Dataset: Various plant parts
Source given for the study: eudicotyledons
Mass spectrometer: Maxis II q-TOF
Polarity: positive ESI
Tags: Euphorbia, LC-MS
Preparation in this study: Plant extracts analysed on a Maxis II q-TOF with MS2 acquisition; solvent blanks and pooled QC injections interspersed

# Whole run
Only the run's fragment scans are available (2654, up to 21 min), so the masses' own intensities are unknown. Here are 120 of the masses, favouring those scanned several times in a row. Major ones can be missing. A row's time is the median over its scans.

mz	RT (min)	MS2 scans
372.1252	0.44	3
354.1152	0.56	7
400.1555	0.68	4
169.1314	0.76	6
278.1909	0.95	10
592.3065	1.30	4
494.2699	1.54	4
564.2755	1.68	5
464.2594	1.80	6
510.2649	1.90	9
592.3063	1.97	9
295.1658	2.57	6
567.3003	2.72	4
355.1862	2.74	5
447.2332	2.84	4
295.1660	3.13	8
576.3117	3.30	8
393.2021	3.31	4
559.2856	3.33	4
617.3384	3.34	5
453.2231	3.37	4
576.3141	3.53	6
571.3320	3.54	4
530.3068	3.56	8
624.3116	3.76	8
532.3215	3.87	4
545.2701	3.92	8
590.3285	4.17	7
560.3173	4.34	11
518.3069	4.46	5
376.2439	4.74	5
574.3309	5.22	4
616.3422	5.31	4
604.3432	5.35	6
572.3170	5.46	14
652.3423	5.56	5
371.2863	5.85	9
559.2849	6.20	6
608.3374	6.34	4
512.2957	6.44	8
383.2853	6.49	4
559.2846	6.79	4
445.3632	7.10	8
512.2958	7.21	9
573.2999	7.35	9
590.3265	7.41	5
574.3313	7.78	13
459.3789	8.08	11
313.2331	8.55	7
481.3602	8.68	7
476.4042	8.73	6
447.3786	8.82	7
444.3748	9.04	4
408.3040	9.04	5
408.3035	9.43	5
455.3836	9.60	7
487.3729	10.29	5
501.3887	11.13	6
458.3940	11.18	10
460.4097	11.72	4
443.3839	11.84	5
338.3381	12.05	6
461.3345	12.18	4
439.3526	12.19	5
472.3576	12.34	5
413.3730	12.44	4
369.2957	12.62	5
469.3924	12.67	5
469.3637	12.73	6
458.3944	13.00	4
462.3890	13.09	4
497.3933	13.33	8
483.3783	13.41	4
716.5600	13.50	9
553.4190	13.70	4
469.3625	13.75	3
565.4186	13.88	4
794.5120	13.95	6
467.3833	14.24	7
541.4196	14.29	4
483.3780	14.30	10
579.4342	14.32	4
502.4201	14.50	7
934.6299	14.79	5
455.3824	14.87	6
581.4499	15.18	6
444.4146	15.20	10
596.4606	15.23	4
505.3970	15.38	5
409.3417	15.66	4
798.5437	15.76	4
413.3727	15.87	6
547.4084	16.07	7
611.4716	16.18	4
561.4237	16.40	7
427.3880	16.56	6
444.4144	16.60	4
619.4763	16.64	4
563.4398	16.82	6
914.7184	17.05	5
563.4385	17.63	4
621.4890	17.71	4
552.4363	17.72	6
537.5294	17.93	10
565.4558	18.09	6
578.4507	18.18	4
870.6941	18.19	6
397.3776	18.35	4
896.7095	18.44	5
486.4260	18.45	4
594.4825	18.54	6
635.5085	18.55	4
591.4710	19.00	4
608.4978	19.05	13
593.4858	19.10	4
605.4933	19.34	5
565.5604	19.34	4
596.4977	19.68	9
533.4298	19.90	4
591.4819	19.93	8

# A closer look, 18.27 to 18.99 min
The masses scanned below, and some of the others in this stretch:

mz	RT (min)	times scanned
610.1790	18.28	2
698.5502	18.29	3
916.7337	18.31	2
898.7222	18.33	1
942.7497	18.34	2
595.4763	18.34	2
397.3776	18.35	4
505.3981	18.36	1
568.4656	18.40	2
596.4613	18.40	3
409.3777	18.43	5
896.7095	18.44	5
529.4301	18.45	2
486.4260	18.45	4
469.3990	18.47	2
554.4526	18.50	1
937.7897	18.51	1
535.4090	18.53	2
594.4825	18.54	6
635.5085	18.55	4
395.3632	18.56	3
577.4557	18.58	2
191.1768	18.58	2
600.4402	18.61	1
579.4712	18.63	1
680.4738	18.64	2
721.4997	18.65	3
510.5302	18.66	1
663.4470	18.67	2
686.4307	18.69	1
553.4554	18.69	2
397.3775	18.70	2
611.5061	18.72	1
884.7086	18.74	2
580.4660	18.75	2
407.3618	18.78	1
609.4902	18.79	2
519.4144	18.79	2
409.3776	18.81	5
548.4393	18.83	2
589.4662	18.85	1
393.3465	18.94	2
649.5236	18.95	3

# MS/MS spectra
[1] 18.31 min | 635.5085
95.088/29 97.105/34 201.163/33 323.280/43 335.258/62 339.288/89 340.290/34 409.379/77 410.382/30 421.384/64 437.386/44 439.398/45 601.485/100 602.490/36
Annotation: Unknown.

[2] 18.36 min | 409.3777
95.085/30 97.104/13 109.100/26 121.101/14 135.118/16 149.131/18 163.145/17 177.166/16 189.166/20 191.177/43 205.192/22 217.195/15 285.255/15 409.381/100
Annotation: Ion formula C30H49+; adduct and structure open. This scan alone may not settle the call. Confidence 0.95.
Peaks: 95.085: C7H11+ | 109.100: C8H13+ | 189.166: C14H21+ | 205.192: C15H25+ | 217.195: C16H25+ | 285.255: C21H33+ | 409.381: precursor

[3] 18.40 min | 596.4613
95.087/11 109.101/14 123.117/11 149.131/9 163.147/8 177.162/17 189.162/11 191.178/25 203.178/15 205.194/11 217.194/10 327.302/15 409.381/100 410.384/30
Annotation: Tentative composition C38H62NO4+. This scan alone may not settle the call. Confidence 0.63.
Peaks: 95.087: C7H11+ | 109.101: C8H13+ | 177.162: C13H21+ | 189.162: C14H21+ | 203.178: C15H23+ | 205.194: C15H25+ | 217.194: C16H25+ | 327.302: C24H39+ | 409.381: C30H49+

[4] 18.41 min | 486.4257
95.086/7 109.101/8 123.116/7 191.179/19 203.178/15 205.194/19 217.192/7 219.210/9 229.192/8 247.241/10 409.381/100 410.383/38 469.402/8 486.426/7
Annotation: Ion formula C32H56NO2+; adduct and structure open. Confidence 0.99. Likely class: Prenol lipids.
Peaks: 95.086: C7H11+ | 109.101: C8H13+ | 203.178: C15H23+ | 205.194: C15H25+ | 217.192: C16H25+ | 219.210: C16H27+ | 229.192: C17H25+ | 247.241: C18H31+ | 409.381: C30H49+ (loss of C2H7NO2) | 469.402: C32H53O2+ (loss of NH3) | 486.426: precursor

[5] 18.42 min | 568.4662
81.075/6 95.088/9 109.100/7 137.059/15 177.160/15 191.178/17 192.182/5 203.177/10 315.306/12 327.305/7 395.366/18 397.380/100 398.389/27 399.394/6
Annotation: Candidate ion formulas, none certain: C32H62N3O5+, score 0.15.

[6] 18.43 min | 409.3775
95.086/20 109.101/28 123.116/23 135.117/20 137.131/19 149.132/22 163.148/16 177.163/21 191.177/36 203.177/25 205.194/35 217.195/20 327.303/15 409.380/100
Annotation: Ion formula C30H49+; adduct and structure open. This scan alone may not settle the call. Confidence 0.91.
Peaks: 95.086: C7H11+ | 109.101: C8H13+ | 137.131: C10H17+ | 177.163: C13H21+ | 203.177: C15H23+ | 205.194: C15H25+ | 217.195: C16H25+ | 327.303: C24H39+ (loss of C6H10) | 409.380: precursor

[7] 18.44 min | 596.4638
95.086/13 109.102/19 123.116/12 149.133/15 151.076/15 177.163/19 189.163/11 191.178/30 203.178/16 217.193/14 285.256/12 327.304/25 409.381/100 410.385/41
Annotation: Tentative composition C38H62NO4+. This scan alone may not settle the call. Confidence 0.73.
Peaks: 95.086: C7H11+ | 109.102: C8H13+ | 151.076: C9H11O2+ | 177.163: C13H21+ | 189.163: C14H21+ | 203.178: C15H23+ | 217.193: C16H25+ | 285.256: C21H33+ | 327.304: C24H39+ | 409.381: C30H49+

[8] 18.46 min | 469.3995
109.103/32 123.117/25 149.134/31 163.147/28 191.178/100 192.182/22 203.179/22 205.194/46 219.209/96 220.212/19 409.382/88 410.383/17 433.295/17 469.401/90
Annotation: Ion formula C32H53O2+; adduct and structure open. Confidence 1.00. Likely class: Prenol lipids.
Peaks: 109.103: C8H13+ | 203.179: C15H23+ | 205.194: C15H25+ | 219.209: C16H27+ | 409.382: C30H49+ (loss of C2H4O2) | 469.401: precursor

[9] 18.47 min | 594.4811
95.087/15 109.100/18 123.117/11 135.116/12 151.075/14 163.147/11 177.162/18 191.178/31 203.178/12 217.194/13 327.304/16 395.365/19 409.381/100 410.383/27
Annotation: Tentative composition C39H64NO3+. This scan alone may not settle the call. Confidence 0.65.
Peaks: 95.087: C7H11+ | 109.100: C8H13+ | 151.075: C9H11O2+ | 177.162: C13H21+ | 203.178: C15H23+ | 217.194: C16H25+ | 327.304: C24H39+ | 395.365: C29H47+ | 409.381: C30H49+

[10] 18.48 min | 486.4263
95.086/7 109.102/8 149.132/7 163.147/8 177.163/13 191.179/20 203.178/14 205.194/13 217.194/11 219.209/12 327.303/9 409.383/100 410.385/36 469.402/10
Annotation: Likely formula C32H52O2 ([M+NH4]+, ion C32H56NO2+). Confidence 0.92. Likely class: Prenol lipids.
Chance of each structure for C32H52O2 [M+NH4]+: 0.19 lupeol acetate, C=C(C)C1CCC2(C)CCC3(C)C(CCC4C5(C)CCC(OC(C)=O)C(C)(C)C5CCC43C)C12 | 0.12 taraxasterol acetate, C=C1CCC2(C)CCC3(C)C(CCC4C5(C)CCC(OC(C)=O)C(C)(C)C5CCC43C)C2C1C | 0.09 Germanicol acetate, CC(=O)OC1CCC2(C)C(CCC3(C)C2CCC2C4=CC(C)(C)CCC4(C)CCC23C)C1(C)C | 0.60 other
Peaks: 95.086: C7H11+ | 109.102: C8H13+ | 177.163: C13H21+ | 203.178: C15H23+ | 205.194: C15H25+ | 217.194: C16H25+ | 219.209: C16H27+ | 327.303: C24H39+ | 409.383: C30H49+ (loss of C2H7NO2) | 469.402: C32H53O2+ (loss of NH3)

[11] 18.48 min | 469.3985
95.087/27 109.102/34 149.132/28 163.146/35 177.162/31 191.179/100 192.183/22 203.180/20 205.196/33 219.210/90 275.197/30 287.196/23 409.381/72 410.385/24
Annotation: Comes out with scan 10, and together they fit one molecule, C32H52O2, as [M+NH4]+ there and [M+H]+ here. The ion is then C32H53O2+.
Peaks: 95.087: C7H11+ | 109.102: C8H13+ | 177.162: C13H21+ | 203.180: C15H23+ | 205.196: C15H25+ | 219.210: C16H27+ | 275.197: C18H27O2+ | 409.381: C30H49+ (loss of C2H4O2)

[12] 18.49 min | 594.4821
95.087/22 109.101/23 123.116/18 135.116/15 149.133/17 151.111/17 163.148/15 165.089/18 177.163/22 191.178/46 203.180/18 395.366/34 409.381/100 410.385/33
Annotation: Tentative composition C39H64NO3+. This scan alone may not settle the call. Confidence 0.71.
Peaks: 95.087: C7H11+ | 109.101: C8H13+ | 151.111: C10H15O+ | 165.089: C10H13O2+ | 177.163: C13H21+ | 203.180: C15H23+ | 395.366: C29H47+ | 409.381: C30H49+

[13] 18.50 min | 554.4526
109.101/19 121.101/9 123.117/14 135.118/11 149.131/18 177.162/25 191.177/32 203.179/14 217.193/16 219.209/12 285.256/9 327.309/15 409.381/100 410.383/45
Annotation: Tentative composition C34H61NNaO3+. This ion alone may not settle the call. Confidence 0.86.
Peaks: 109.101: C8H13+

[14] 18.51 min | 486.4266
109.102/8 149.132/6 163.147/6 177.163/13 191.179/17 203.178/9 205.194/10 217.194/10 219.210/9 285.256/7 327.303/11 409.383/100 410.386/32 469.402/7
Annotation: Likely formula C32H52O2 ([M+NH4]+, ion C32H56NO2+). Confidence 0.91. Likely class: Prenol lipids.
Chance of each structure for C32H52O2 [M+NH4]+: 0.18 lupeol acetate, C=C(C)C1CCC2(C)CCC3(C)C(CCC4C5(C)CCC(OC(C)=O)C(C)(C)C5CCC43C)C12 | 0.12 taraxasterol acetate, C=C1CCC2(C)CCC3(C)C(CCC4C5(C)CCC(OC(C)=O)C(C)(C)C5CCC43C)C2C1C | 0.09 Germanicol acetate, CC(=O)OC1CCC2(C)C(CCC3(C)C2CCC2C4=CC(C)(C)CCC4(C)CCC23C)C1(C)C | 0.61 other
Peaks: 109.102: C8H13+ | 177.163: C13H21+ | 203.178: C15H23+ | 205.194: C15H25+ | 217.194: C16H25+ | 219.210: C16H27+ | 285.256: C21H33+ | 327.303: C24H39+ | 409.383: C30H49+ (loss of C2H7NO2) | 469.402: C32H53O2+ (loss of NH3)

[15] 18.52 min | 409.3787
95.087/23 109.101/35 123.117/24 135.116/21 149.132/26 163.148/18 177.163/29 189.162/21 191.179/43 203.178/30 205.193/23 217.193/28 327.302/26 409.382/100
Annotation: Ion formula C30H49+; adduct and structure open. Confidence 1.00.
Peaks: 95.087: C7H11+ | 109.101: C8H13+ | 177.163: C13H21+ | 189.162: C14H21+ | 203.178: C15H23+ | 205.193: C15H25+ | 217.193: C16H25+ | 327.302: C24H39+ (loss of C6H10) | 409.382: precursor

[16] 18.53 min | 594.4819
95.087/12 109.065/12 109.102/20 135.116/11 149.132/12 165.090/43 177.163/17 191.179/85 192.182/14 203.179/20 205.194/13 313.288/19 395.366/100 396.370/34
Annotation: Tentative composition C39H64NO3+. This scan alone may not settle the call. Confidence 0.72.
Peaks: 95.087: C7H11+ | 109.065: C7H9O+ | 109.102: C8H13+ | 165.090: C10H13O2+ | 177.163: C13H21+ | 203.179: C15H23+ | 205.194: C15H25+ | 313.288: C23H37+ | 395.366: C29H47+

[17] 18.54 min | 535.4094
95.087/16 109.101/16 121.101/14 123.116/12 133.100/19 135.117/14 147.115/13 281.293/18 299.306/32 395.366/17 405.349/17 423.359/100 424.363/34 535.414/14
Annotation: Small ions: 95.087 C7H11+. Candidate ion formulas, none certain: C31H55N2O5+, score 0.26.

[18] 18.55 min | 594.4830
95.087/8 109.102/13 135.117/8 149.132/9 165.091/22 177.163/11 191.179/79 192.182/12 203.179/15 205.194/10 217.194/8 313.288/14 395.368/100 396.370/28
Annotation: Tentative composition C39H64NO3+. This scan alone may not settle the call. Confidence 0.74.
Peaks: 95.087: C7H11+ | 109.102: C8H13+ | 165.091: C10H13O2+ | 177.163: C13H21+ | 203.179: C15H23+ | 205.194: C15H25+ | 217.194: C16H25+ | 313.288: C23H37+ | 395.368: C29H47+

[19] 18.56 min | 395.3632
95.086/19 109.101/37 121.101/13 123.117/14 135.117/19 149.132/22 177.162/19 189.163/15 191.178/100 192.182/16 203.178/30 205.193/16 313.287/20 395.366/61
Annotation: Tentative composition C29H47+. This scan alone may not settle the call. Confidence 0.67.
Peaks: 95.086: C7H11+ | 109.101: C8H13+ | 177.162: C13H21+ | 189.163: C14H21+ | 203.178: C15H23+ | 205.193: C15H25+ | 313.287: C23H37+ (loss of C6H10) | 395.366: precursor

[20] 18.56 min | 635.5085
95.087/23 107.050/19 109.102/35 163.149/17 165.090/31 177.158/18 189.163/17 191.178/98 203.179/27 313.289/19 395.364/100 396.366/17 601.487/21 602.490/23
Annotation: Small ions: 109.102 C8H13+.

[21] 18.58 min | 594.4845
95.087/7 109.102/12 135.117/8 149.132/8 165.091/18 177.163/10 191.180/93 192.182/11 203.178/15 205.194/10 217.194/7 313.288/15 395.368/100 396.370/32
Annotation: Tentative composition C39H64NO3+. Confidence 0.75.
Peaks: 95.087: C7H11+ | 109.102: C8H13+ | 165.091: C10H13O2+ | 177.163: C13H21+ | 203.178: C15H23+ | 205.194: C15H25+ | 217.194: C16H25+ | 313.288: C23H37+ | 395.368: C29H47+

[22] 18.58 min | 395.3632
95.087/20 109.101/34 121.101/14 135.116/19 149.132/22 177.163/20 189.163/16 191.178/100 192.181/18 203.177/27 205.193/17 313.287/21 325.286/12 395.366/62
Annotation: Tentative composition C29H47+. This scan alone may not settle the call. Confidence 0.73.
Peaks: 95.087: C7H11+ | 109.101: C8H13+ | 177.163: C13H21+ | 189.163: C14H21+ | 203.177: C15H23+ | 205.193: C15H25+ | 313.287: C23H37+ (loss of C6H10) | 325.286: C24H37+ (loss of C5H10) | 395.366: precursor

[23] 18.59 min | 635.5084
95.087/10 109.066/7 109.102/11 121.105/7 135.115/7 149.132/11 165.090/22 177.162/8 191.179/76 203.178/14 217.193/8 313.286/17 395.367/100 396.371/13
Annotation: Small ions: 109.102 C8H13+, 95.087 C7H11+.

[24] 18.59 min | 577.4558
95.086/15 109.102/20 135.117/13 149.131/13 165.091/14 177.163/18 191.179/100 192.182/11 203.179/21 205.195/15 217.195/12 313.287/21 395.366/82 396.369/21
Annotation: Tentative composition C39H61O3+. This ion alone may not settle the call. Confidence 0.57.
Peaks: 95.086: C7H11+ | 109.102: C8H13+ | 165.091: C10H13O2+ | 177.163: C13H21+ | 203.179: C15H23+ | 205.195: C15H25+ | 217.195: C16H25+ | 313.287: C23H37+ | 395.366: C29H47+

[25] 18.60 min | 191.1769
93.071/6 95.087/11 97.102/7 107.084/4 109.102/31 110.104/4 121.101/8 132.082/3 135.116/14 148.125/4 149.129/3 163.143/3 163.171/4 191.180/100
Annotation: Ion formula C14H23+; adduct and structure open. Confidence 0.90.
Peaks: 93.071: C7H9+ (loss of C7H14) | 95.087: C7H11+ (loss of C7H12) | 97.102: C7H13+ (loss of C7H10) | 107.084: C8H11+ (loss of C6H12) | 109.102: C8H13+ (loss of C6H10)

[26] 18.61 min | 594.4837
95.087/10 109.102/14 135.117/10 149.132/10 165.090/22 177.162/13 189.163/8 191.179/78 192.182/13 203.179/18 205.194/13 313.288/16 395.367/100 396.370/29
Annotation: Tentative composition C39H64NO3+. Confidence 0.75.
Peaks: 95.087: C7H11+ | 109.102: C8H13+ | 165.090: C10H13O2+ | 177.162: C13H21+ | 189.163: C14H21+ | 203.179: C15H23+ | 205.194: C15H25+ | 313.288: C23H37+ | 395.367: C29H47+

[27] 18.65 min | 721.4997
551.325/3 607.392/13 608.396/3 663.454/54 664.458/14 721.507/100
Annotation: Candidate ion formulas, none certain: C40H69N2O9+, score 0.15.

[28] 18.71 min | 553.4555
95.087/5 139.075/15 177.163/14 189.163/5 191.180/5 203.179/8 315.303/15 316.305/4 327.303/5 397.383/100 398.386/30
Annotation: Candidate ion formulas, none certain: C32H61N2O5+, score 0.20.

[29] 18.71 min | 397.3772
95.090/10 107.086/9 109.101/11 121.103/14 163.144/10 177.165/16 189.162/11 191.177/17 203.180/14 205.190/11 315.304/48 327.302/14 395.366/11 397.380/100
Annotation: Ion formula C29H49+; adduct and structure open. Confidence 0.97.
Peaks: 107.086: C8H11+ | 109.101: C8H13+ | 177.165: C13H21+ | 189.162: C14H21+ | 203.180: C15H23+ | 315.304: C23H39+ (loss of C6H10) | 327.302: C24H39+ (loss of C5H10) | 397.380: precursor

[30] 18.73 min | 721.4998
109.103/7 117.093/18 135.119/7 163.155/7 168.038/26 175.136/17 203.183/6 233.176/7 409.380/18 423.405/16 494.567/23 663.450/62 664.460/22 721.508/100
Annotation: Unknown.

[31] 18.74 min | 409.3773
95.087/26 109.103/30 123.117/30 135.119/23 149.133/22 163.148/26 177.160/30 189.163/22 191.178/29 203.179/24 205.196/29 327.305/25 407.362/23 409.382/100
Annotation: Small ions: 109.103 C8H13+, 95.087 C7H11+. Candidate ion formulas, none certain: C25H49N2O2+, score 0.44.

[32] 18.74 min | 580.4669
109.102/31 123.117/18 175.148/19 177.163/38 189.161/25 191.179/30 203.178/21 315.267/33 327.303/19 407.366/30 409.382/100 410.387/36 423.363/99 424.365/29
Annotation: Small ions: 109.102 C8H13+. Candidate ion formulas, none certain: C33H62N3O5+, score 0.09.

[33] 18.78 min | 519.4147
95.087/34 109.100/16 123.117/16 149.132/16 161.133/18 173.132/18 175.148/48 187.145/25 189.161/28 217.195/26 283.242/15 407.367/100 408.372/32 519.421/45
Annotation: Small ions: 95.087 C7H11+. Candidate ion formulas, none certain: C31H55N2O4+, score 0.32.

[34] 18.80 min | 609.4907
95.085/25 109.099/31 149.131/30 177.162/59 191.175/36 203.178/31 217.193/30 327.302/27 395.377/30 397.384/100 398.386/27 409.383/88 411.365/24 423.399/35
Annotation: Tentative composition C40H65O4+. This ion alone may not settle the call. Confidence 0.68.
Peaks: 95.085: C7H11+ | 109.099: C8H13+ | 177.162: C13H21+ | 203.178: C15H23+ | 217.193: C16H25+ | 327.302: C24H39+ | 397.384: C29H49+ | 409.383: C30H49+ | 411.365: C29H47O+ | 423.399: C31H51+

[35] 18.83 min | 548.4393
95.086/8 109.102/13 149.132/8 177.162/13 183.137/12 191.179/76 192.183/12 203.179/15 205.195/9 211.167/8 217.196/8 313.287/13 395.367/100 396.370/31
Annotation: Small ions: 109.102 C8H13+, 95.086 C7H11+.

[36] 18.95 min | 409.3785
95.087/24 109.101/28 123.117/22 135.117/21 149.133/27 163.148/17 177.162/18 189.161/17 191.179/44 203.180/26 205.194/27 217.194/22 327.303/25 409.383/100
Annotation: Tentative composition C30H49+. This scan alone may not settle the call. Confidence 0.76.
Peaks: 109.101: C8H13+ | 177.162: C13H21+ | 189.161: C14H21+ | 203.180: C15H23+ | 205.194: C15H25+ | 217.194: C16H25+ | 327.303: C24H39+ (loss of C6H10) | 409.383: precursor

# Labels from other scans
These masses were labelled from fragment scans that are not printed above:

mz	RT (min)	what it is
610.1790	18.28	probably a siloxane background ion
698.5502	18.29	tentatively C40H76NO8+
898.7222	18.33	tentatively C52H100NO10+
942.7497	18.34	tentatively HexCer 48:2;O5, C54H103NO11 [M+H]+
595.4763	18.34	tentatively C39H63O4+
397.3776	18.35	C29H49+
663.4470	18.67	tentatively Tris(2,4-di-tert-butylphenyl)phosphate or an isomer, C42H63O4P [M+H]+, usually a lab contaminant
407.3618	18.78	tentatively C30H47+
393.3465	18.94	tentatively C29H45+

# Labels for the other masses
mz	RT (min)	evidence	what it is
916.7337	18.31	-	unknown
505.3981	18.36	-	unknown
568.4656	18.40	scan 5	unknown
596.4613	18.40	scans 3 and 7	tentatively C38H62NO4+
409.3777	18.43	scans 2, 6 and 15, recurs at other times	probably C30H49+ (perhaps background, or a peak's tail)
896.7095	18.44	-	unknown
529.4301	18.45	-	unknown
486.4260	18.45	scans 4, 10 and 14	probably C32H52O2 [M+NH4]+
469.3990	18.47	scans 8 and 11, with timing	probably [M+H]+ of the molecule that gives 486.4260 (C32H52O2)
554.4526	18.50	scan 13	tentatively C34H61NNaO3+
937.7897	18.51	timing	probably [2M+H]+ of the molecule that gives 486.4260 (C32H52O2)
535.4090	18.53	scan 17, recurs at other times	unknown (perhaps background, or a peak's tail)
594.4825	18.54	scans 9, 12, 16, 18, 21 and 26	tentatively C39H64NO3+
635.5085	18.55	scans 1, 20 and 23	unknown
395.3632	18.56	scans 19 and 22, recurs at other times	tentatively C29H47+ (perhaps background, or a peak's tail)
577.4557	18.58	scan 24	tentatively C39H61O3+
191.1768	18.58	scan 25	C14H23+
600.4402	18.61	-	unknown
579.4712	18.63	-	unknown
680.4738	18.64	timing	probably [M+NH4]+ of the molecule that gives 663.4470 (tentatively Tris(2,4-di-tert-butylphenyl)phosphate or an isomer), usually a lab contaminant
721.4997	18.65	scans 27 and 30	unknown
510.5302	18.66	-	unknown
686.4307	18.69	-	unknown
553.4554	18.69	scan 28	unknown
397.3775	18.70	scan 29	C29H49+
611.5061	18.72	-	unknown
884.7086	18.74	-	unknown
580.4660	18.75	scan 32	unknown
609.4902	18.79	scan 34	tentatively C40H65O4+
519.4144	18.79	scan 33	unknown
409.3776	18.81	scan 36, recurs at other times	tentatively C30H49+ (perhaps background, or a peak's tail)
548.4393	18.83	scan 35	unknown
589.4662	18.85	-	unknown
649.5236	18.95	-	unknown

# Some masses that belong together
- At 18.45 min, 3 masses probably come from one molecule, C32H52O2: 486.4260 [M+NH4]+, 469.3990 [M+H]+ and 937.7897 [2M+H]+.
- At 18.67 min, 2 masses probably come from one molecule, tentatively Tris(2,4-di-tert-butylphenyl)phosphate or an isomer (C42H63O4P), usually a lab contaminant: 663.4470 [M+H]+ and 680.4738 [M+NH4]+.